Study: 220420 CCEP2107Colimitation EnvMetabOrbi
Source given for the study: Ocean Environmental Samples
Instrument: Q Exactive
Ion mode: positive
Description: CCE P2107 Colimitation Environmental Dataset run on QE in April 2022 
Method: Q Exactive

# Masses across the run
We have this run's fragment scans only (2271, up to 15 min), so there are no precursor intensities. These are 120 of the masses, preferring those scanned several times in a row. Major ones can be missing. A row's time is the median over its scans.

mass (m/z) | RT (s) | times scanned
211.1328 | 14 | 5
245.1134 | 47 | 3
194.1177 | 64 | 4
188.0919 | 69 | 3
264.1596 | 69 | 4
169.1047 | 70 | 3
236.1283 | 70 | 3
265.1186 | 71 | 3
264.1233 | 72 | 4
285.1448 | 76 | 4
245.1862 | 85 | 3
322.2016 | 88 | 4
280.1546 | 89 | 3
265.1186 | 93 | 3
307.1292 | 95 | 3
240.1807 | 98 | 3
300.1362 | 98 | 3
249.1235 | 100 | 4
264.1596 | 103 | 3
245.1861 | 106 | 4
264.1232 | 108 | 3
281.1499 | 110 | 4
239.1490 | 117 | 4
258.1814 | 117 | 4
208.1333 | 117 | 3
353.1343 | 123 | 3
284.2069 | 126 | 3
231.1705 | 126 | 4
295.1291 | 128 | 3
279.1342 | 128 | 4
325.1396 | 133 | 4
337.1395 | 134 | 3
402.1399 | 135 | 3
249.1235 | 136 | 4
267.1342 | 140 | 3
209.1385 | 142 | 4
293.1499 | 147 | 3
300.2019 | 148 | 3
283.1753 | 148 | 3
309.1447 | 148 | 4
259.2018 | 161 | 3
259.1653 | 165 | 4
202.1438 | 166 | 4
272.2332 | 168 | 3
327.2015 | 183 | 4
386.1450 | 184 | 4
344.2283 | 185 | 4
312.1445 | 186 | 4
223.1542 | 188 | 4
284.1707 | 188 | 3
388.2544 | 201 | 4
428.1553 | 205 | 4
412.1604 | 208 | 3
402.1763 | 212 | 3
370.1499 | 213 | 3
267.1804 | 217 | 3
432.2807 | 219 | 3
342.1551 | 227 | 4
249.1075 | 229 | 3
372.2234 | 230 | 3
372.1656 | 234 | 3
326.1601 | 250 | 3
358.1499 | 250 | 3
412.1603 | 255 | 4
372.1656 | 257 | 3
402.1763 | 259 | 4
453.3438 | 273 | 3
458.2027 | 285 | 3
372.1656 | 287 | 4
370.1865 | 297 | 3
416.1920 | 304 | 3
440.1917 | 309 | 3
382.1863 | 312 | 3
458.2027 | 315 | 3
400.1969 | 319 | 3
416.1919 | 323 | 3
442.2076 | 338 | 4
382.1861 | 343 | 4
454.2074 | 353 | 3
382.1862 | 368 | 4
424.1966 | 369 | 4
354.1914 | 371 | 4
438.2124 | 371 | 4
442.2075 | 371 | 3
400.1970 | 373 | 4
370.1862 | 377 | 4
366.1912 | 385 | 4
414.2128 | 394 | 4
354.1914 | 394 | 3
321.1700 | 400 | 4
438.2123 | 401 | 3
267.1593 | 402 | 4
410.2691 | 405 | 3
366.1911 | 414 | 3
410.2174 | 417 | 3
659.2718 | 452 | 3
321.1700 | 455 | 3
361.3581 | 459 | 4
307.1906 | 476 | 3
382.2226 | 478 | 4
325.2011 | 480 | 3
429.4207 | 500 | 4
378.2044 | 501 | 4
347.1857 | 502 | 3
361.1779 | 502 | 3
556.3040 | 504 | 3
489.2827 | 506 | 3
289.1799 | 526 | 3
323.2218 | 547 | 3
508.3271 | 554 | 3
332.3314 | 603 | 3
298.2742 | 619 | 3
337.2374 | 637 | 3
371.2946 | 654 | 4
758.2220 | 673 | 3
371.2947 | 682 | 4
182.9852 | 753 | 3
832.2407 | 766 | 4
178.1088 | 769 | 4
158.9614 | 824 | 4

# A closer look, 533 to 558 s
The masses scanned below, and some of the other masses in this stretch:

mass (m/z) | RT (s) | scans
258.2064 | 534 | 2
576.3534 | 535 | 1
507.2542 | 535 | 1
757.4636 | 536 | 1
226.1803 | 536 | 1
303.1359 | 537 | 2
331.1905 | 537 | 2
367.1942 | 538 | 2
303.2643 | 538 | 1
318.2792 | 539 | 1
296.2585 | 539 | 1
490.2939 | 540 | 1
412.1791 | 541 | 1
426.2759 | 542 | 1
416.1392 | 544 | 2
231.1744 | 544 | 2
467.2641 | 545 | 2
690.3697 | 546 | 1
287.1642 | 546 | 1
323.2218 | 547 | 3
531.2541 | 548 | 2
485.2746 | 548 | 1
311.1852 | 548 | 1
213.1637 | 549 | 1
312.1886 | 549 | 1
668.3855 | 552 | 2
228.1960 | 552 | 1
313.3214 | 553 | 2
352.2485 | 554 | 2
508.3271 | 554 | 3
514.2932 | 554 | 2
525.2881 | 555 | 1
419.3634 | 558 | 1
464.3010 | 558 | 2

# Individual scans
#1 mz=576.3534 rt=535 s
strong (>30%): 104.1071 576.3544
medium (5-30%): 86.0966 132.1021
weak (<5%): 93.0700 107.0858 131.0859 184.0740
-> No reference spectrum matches. Formula candidates: C32H50NO8+ 0.85. By mass alone: 132.1021 C6H14NO2+, 104.1071 C5H14NO+, 86.0966 C5H12N+.

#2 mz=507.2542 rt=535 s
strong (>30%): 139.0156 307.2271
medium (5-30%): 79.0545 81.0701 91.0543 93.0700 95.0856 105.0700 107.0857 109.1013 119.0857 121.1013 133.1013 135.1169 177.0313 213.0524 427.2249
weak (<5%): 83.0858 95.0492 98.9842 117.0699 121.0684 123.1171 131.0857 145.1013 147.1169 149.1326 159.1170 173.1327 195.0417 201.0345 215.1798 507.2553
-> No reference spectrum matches. Formula: undetermined. By mass alone: 135.1169 C10H15+, 133.1013 C10H13+, 121.1013 C9H13+, 119.0857 C9H11+, 109.1013 C8H13+, 107.0857 C8H11+, 105.0700 C8H9+, 95.0856 C7H11+, 93.0700 C7H9+, 91.0543 C7H7+, 81.0701 C6H9+, 79.0545 C6H7+.

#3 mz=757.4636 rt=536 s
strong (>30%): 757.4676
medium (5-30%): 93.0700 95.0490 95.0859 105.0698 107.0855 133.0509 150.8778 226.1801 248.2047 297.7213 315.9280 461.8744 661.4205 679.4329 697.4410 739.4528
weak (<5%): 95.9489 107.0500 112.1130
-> Ion C42H65N2O10+, likely [M+H]+ of C42H64N2O10; structure open. This scan alone may not settle the call. (p = 0.70).
Peaks: m/z 93.0700 C7H9+ | m/z 95.0490 C6H7O+ | m/z 95.0859 C7H11+ | m/z 105.0698 C8H9+ | m/z 107.0500 C7H7O+ | m/z 107.0855 C8H11+ | m/z 112.1130 C7H14N+ | m/z 226.1801 C13H24NO2+ | m/z 661.4205 C40H57N2O6+ | m/z 679.4329 C40H59N2O7+ | m/z 697.4410 C40H61N2O8+ | m/z 739.4528 C42H63N2O9+ | m/z 757.4676 precursor

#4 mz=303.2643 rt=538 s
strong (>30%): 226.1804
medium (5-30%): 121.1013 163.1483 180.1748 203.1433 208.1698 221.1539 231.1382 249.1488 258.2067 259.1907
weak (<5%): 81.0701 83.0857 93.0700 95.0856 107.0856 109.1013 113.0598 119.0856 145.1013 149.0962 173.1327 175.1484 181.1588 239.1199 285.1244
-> Tentative composition C16H35N2O3+. (p = 0.60).
Peaks: m/z 121.1013 C9H13+ | m/z 163.1483 C12H19+ | m/z 208.1698 C13H22NO+ | m/z 226.1804 C13H24NO2+ | m/z 258.2067 C14H28NO3+

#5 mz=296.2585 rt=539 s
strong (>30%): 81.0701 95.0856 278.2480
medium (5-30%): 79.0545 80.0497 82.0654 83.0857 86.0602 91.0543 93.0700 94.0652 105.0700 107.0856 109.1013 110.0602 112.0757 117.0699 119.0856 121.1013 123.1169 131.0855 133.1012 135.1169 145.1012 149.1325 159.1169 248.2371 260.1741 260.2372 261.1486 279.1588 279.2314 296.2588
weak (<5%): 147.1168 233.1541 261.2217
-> Tentatively the lipid SPB 18:3;O2 (C18H33NO2, [M+H]+). (p = 0.62).
Peaks: m/z 79.0545 C6H7+ | m/z 80.0497 C5H6N+ | m/z 81.0701 C6H9+ | m/z 82.0654 C5H8N+ | m/z 83.0857 C6H11+ | m/z 86.0602 C4H8NO+ | m/z 91.0543 C7H7+ | m/z 93.0700 C7H9+ | m/z 94.0652 C6H8N+ | m/z 95.0856 C7H11+ | m/z 105.0700 C8H9+ | m/z 107.0856 C8H11+ | m/z 109.1013 C8H13+ | m/z 110.0602 C6H8NO+ | m/z 112.0757 C6H10NO+ | m/z 117.0699 C9H9+ | m/z 119.0856 C9H11+ | m/z 121.1013 C9H13+ | m/z 123.1169 C9H15+ | m/z 131.0855 C10H11+ | m/z 133.1012 C10H13+ | m/z 135.1169 C10H15+ | m/z 145.1012 C11H13+ | m/z 147.1168 C11H15+ | m/z 149.1325 C11H17+ | m/z 159.1169 C12H15+ | m/z 248.2371 C17H30N+ | m/z 260.2372 C18H30N+ | m/z 261.2217 C18H29O+ | m/z 278.2480 C18H32NO+ | m/z 279.2314 C18H31O2+ | m/z 296.2588 precursor

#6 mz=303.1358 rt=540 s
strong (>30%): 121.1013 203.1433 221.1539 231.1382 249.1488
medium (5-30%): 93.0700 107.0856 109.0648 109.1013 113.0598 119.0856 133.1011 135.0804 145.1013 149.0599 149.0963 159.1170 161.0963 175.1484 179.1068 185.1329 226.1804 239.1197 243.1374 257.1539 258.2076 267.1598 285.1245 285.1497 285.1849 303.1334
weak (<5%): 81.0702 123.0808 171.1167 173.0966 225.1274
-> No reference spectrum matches. Formula candidates: C14H24O5P+ 0.24. Mass differences fit CH2O2 + H2O to 239.1197. By mass alone: 159.1170 C12H15+, 149.0963 C10H13O+, 145.1013 C11H13+, 135.0804 C9H11O+, 133.1011 C10H13+, 121.1013 C9H13+, 119.0856 C9H11+, 113.0598 C6H9O2+, 109.1013 C8H13+, 109.0648 C7H9O+, 107.0856 C8H11+, 93.0700 C7H9+.

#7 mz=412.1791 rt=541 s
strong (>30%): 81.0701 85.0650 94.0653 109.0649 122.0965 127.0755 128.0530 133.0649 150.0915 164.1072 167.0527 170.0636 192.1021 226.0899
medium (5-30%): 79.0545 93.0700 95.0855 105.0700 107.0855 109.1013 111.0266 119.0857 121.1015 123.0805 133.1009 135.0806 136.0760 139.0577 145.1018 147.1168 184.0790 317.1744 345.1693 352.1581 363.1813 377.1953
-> Tentative composition C20H30NO6S+. (p = 0.78).
Peaks: m/z 79.0545 C6H7+ | m/z 81.0701 C6H9+ | m/z 85.0650 C5H9O+ | m/z 93.0700 C7H9+ | m/z 94.0653 C6H8N+ | m/z 95.0855 C7H11+ | m/z 105.0700 C8H9+ | m/z 107.0855 C8H11+ | m/z 109.0649 C7H9O+ | m/z 109.1013 C8H13+ | m/z 111.0266 C6H7S+ | m/z 119.0857 C9H11+ | m/z 121.1015 C9H13+ | m/z 122.0965 C8H12N+ | m/z 123.0805 C8H11O+ | m/z 127.0755 C7H11O2+ | m/z 128.0530 C6H10NS+ | m/z 133.0649 C9H9O+ | m/z 133.1009 C10H13+ | m/z 135.0806 C9H11O+ | m/z 136.0760 C8H10NO+ | m/z 139.0577 C8H11S+ | m/z 145.1018 C11H13+ | m/z 147.1168 C11H15+ | m/z 150.0915 C9H12NO+ | m/z 164.1072 C10H14NO+ | m/z 167.0527 C9H11OS+ | m/z 170.0636 C8H12NOS+ | m/z 184.0790 C9H14NOS+ | m/z 192.1021 C11H14NO2+ | m/z 226.0899 C11H16NO2S+ | m/z 317.1744 C19H25O4+ | m/z 345.1693 C20H25O5+ | m/z 352.1581 C18H26NO4S+ | m/z 363.1813 C20H27O6+

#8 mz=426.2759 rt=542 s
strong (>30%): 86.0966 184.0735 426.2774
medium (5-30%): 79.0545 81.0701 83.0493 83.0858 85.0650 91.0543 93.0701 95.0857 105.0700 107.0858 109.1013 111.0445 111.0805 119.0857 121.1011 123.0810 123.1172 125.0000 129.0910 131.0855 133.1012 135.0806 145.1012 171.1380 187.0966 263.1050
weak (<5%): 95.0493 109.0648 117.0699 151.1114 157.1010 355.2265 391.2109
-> Tentative composition C23H41NO4P+. (p = 0.53).
Peaks: m/z 79.0545 C6H7+ | m/z 81.0701 C6H9+ | m/z 83.0493 C5H7O+ | m/z 83.0858 C6H11+ | m/z 85.0650 C5H9O+ | m/z 86.0966 C5H12N+ | m/z 91.0543 C7H7+ | m/z 93.0701 C7H9+ | m/z 95.0493 C6H7O+ | m/z 95.0857 C7H11+ | m/z 105.0700 C8H9+ | m/z 107.0858 C8H11+ | m/z 109.0648 C7H9O+ | m/z 109.1013 C8H13+ | m/z 111.0805 C7H11O+ | m/z 117.0699 C9H9+ | m/z 119.0857 C9H11+ | m/z 121.1011 C9H13+ | m/z 123.0810 C8H11O+ | m/z 123.1172 C9H15+ | m/z 125.0000 C2H6O4P+ | m/z 131.0855 C10H11+ | m/z 133.1012 C10H13+ | m/z 135.0806 C9H11O+ | m/z 145.1012 C11H13+ | m/z 151.1114 C10H15O+ | m/z 157.1010 C12H13+ | m/z 184.0735 C5H15NO4P+ | m/z 426.2774 precursor

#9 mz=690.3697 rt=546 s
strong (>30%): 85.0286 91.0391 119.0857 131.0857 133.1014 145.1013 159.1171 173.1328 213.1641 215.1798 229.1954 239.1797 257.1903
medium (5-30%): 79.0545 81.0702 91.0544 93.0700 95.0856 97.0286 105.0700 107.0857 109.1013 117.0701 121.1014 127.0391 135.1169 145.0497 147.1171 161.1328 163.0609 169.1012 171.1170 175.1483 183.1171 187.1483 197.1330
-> Tentative composition C33H56NO14+.
Peaks: m/z 79.0545 C6H7+ | m/z 81.0702 C6H9+ | m/z 85.0286 C4H5O2+ | m/z 91.0391 C3H7O3+ | m/z 91.0544 C7H7+ | m/z 93.0700 C7H9+ | m/z 95.0856 C7H11+ | m/z 97.0286 C5H5O2+ | m/z 105.0700 C8H9+ | m/z 107.0857 C8H11+ | m/z 109.1013 C8H13+ | m/z 117.0701 C9H9+ | m/z 119.0857 C9H11+ | m/z 121.1014 C9H13+ | m/z 127.0391 C6H7O3+ | m/z 131.0857 C10H11+ | m/z 133.1014 C10H13+ | m/z 135.1169 C10H15+ | m/z 145.0497 C6H9O4+ | m/z 145.1013 C11H13+ | m/z 147.1171 C11H15+ | m/z 159.1171 C12H15+ | m/z 161.1328 C12H17+ | m/z 163.0609 C6H11O5+ | m/z 169.1012 C13H13+ | m/z 171.1170 C13H15+ | m/z 173.1328 C13H17+ | m/z 175.1483 C13H19+ | m/z 183.1171 C14H15+ | m/z 187.1483 C14H19+ | m/z 197.1330 C15H17+ | m/z 213.1641 C16H21+ | m/z 215.1798 C16H23+ | m/z 229.1954 C17H25+ | m/z 239.1797 C18H23+ | m/z 257.1903 C18H25O+

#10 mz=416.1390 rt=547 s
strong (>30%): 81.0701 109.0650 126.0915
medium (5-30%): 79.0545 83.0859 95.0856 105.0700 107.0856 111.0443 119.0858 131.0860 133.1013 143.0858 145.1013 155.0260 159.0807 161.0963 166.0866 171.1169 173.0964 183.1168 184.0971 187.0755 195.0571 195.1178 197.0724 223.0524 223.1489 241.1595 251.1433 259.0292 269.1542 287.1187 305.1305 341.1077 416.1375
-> Tentative composition C20H28Cl2NO4+. (p = 0.62).
Peaks: m/z 79.0545 C6H7+ | m/z 81.0701 C6H9+ | m/z 83.0859 C6H11+ | m/z 95.0856 C7H11+ | m/z 105.0700 C8H9+ | m/z 107.0856 C8H11+ | m/z 109.0650 C7H9O+ | m/z 111.0443 C6H7O2+ | m/z 119.0858 C9H11+ | m/z 126.0915 C7H12NO+ | m/z 131.0860 C10H11+ | m/z 133.1013 C10H13+ | m/z 143.0858 C11H11+ | m/z 145.1013 C11H13+ | m/z 155.0260 C8H8ClO+ | m/z 159.0807 C11H11O+ | m/z 161.0963 C11H13O+ | m/z 166.0866 C9H12NO2+ | m/z 171.1169 C13H15+ | m/z 173.0964 C12H13O+ | m/z 183.1168 C14H15+ | m/z 184.0971 C9H14NO3+ | m/z 187.0755 C12H11O2+ | m/z 195.0571 C11H12ClO+ | m/z 195.1178 C15H15+ | m/z 197.0724 C11H14ClO+ | m/z 223.0524 C12H12ClO2+ | m/z 223.1489 C17H19+ | m/z 241.1595 C17H21O+ | m/z 251.1433 C18H19O+ | m/z 259.0292 C12H13Cl2O2+ | m/z 269.1542 C18H21O2+ | m/z 305.1305 C18H22ClO2+ | m/z 341.1077 C18H23Cl2O2+ | m/z 416.1375 precursor

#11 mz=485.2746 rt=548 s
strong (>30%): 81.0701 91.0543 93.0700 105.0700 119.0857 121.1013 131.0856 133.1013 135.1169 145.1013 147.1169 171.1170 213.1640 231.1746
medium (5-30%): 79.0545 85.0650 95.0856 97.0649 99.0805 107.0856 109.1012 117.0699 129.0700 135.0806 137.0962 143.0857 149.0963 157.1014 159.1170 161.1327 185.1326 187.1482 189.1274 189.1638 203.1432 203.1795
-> Tentatively the lipid MGMG 16:4 (C25H40O9, [M+H]+). (p = 0.60).
Peaks: m/z 79.0545 C6H7+ | m/z 81.0701 C6H9+ | m/z 85.0650 C5H9O+ | m/z 91.0543 C7H7+ | m/z 93.0700 C7H9+ | m/z 95.0856 C7H11+ | m/z 97.0649 C6H9O+ | m/z 99.0805 C6H11O+ | m/z 105.0700 C8H9+ | m/z 107.0856 C8H11+ | m/z 109.1012 C8H13+ | m/z 117.0699 C9H9+ | m/z 119.0857 C9H11+ | m/z 121.1013 C9H13+ | m/z 129.0700 C10H9+ | m/z 131.0856 C10H11+ | m/z 133.1013 C10H13+ | m/z 135.0806 C9H11O+ | m/z 135.1169 C10H15+ | m/z 137.0962 C9H13O+ | m/z 143.0857 C11H11+ | m/z 145.1013 C11H13+ | m/z 147.1169 C11H15+ | m/z 149.0963 C10H13O+ | m/z 157.1014 C12H13+ | m/z 159.1170 C12H15+ | m/z 161.1327 C12H17+ | m/z 171.1170 C13H15+ | m/z 185.1326 C14H17+ | m/z 187.1482 C14H19+ | m/z 189.1274 C13H17O+ | m/z 189.1638 C14H21+ | m/z 203.1432 C14H19O+ | m/z 203.1795 C15H23+ | m/z 213.1640 C16H21+ | m/z 231.1746 C16H23O+

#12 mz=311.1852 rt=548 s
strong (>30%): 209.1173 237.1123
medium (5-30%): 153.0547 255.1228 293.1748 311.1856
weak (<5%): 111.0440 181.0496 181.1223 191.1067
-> Ion C17H27O5+, likely [M+H]+ of C17H26O5; structure open. (p = 0.83).
Peaks: m/z 153.0547 C8H9O3+ | m/z 181.0496 C9H9O4+ | m/z 191.1067 C12H15O2+ | m/z 209.1173 C12H17O3+ | m/z 237.1123 C13H17O4+ | m/z 255.1228 C13H19O5+ | m/z 293.1748 C17H25O4+ | m/z 311.1856 precursor

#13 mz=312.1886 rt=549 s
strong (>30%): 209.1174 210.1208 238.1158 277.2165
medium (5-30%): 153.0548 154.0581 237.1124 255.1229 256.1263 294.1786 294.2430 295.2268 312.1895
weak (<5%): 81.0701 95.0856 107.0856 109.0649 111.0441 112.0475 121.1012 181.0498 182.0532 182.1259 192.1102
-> Tentative composition C17H27O5+. What was isolated is the M+1 isotope of that ion.

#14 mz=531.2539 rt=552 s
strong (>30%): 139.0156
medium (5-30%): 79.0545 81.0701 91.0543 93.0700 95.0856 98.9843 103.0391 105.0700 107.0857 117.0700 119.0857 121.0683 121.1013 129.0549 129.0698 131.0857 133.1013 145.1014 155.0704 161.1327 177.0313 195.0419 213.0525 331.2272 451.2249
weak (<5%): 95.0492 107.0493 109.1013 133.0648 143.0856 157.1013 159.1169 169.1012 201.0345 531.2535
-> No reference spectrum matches. Formula: undetermined. By mass alone: 161.1327 C12H17+, 155.0704 C8H11O3+, 145.1014 C11H13+, 133.1013 C10H13+, 131.0857 C10H11+, 129.0698 C10H9+, 129.0549 C6H9O3+, 121.1013 C9H13+, 119.0857 C9H11+, 117.0700 C9H9+, 107.0857 C8H11+, 105.0700 C8H9+, 103.0391 C4H7O3+, 95.0856 C7H11+, 93.0700 C7H9+, 91.0543 C7H7+, 81.0701 C6H9+, 79.0545 C6H7+.

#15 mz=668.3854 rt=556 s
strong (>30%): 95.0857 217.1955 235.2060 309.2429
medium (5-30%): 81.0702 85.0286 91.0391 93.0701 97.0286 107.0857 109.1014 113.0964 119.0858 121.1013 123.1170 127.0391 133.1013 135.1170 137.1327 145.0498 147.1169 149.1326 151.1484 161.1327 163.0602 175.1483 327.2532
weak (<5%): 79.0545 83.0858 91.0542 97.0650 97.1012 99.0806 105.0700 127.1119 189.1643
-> Tentative composition C31H58NO14+.
Peaks: m/z 79.0545 C6H7+ | m/z 81.0702 C6H9+ | m/z 83.0858 C6H11+ | m/z 85.0286 C4H5O2+ | m/z 91.0391 C3H7O3+ | m/z 91.0542 C7H7+ | m/z 93.0701 C7H9+ | m/z 95.0857 C7H11+ | m/z 97.0286 C5H5O2+ | m/z 97.0650 C6H9O+ | m/z 97.1012 C7H13+ | m/z 99.0806 C6H11O+ | m/z 105.0700 C8H9+ | m/z 107.0857 C8H11+ | m/z 109.1014 C8H13+ | m/z 113.0964 C7H13O+ | m/z 119.0858 C9H11+ | m/z 121.1013 C9H13+ | m/z 123.1170 C9H15+ | m/z 127.0391 C6H7O3+ | m/z 127.1119 C8H15O+ | m/z 133.1013 C10H13+ | m/z 135.1170 C10H15+ | m/z 137.1327 C10H17+ | m/z 145.0498 C6H9O4+ | m/z 147.1169 C11H15+ | m/z 149.1326 C11H17+ | m/z 151.1484 C11H19+ | m/z 161.1327 C12H17+ | m/z 163.0602 C6H11O5+ | m/z 175.1483 C13H19+ | m/z 217.1955 C16H25+ | m/z 235.2060 C16H27O+ | m/z 309.2429 C19H33O3+ | m/z 327.2532 C19H35O4+

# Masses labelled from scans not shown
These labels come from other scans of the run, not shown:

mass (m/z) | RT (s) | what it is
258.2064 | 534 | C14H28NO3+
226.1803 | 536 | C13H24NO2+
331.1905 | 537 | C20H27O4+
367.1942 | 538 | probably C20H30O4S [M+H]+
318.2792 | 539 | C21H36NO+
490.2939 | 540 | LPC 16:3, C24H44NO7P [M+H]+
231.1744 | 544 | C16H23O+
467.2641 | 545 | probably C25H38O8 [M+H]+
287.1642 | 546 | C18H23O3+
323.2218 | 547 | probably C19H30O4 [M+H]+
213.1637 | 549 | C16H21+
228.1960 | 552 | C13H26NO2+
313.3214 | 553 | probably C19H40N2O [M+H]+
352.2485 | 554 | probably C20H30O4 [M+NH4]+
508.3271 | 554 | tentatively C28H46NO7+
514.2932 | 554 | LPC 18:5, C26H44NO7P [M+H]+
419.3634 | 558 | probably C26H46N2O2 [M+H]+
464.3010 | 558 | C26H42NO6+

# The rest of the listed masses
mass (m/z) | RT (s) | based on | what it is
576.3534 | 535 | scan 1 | not assigned
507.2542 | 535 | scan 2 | not assigned
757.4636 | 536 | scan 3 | probably C42H64N2O10 [M+H]+
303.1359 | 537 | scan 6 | not assigned
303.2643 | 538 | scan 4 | tentatively C16H35N2O3+
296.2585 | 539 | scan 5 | tentatively SPB 18:3;O2, C18H33NO2 [M+H]+
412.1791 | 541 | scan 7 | tentatively C20H30NO6S+
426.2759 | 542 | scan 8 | tentatively C23H41NO4P+
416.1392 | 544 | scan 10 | tentatively C20H28Cl2NO4+
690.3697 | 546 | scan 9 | tentatively C33H56NO14+
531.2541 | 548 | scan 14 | not assigned
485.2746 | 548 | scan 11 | tentatively MGMG 16:4, C25H40O9 [M+H]+
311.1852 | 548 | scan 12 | probably C17H26O5 [M+H]+
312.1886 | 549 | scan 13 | perhaps an isotope peak of C17H27O5+
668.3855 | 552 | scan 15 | tentatively C31H58NO14+
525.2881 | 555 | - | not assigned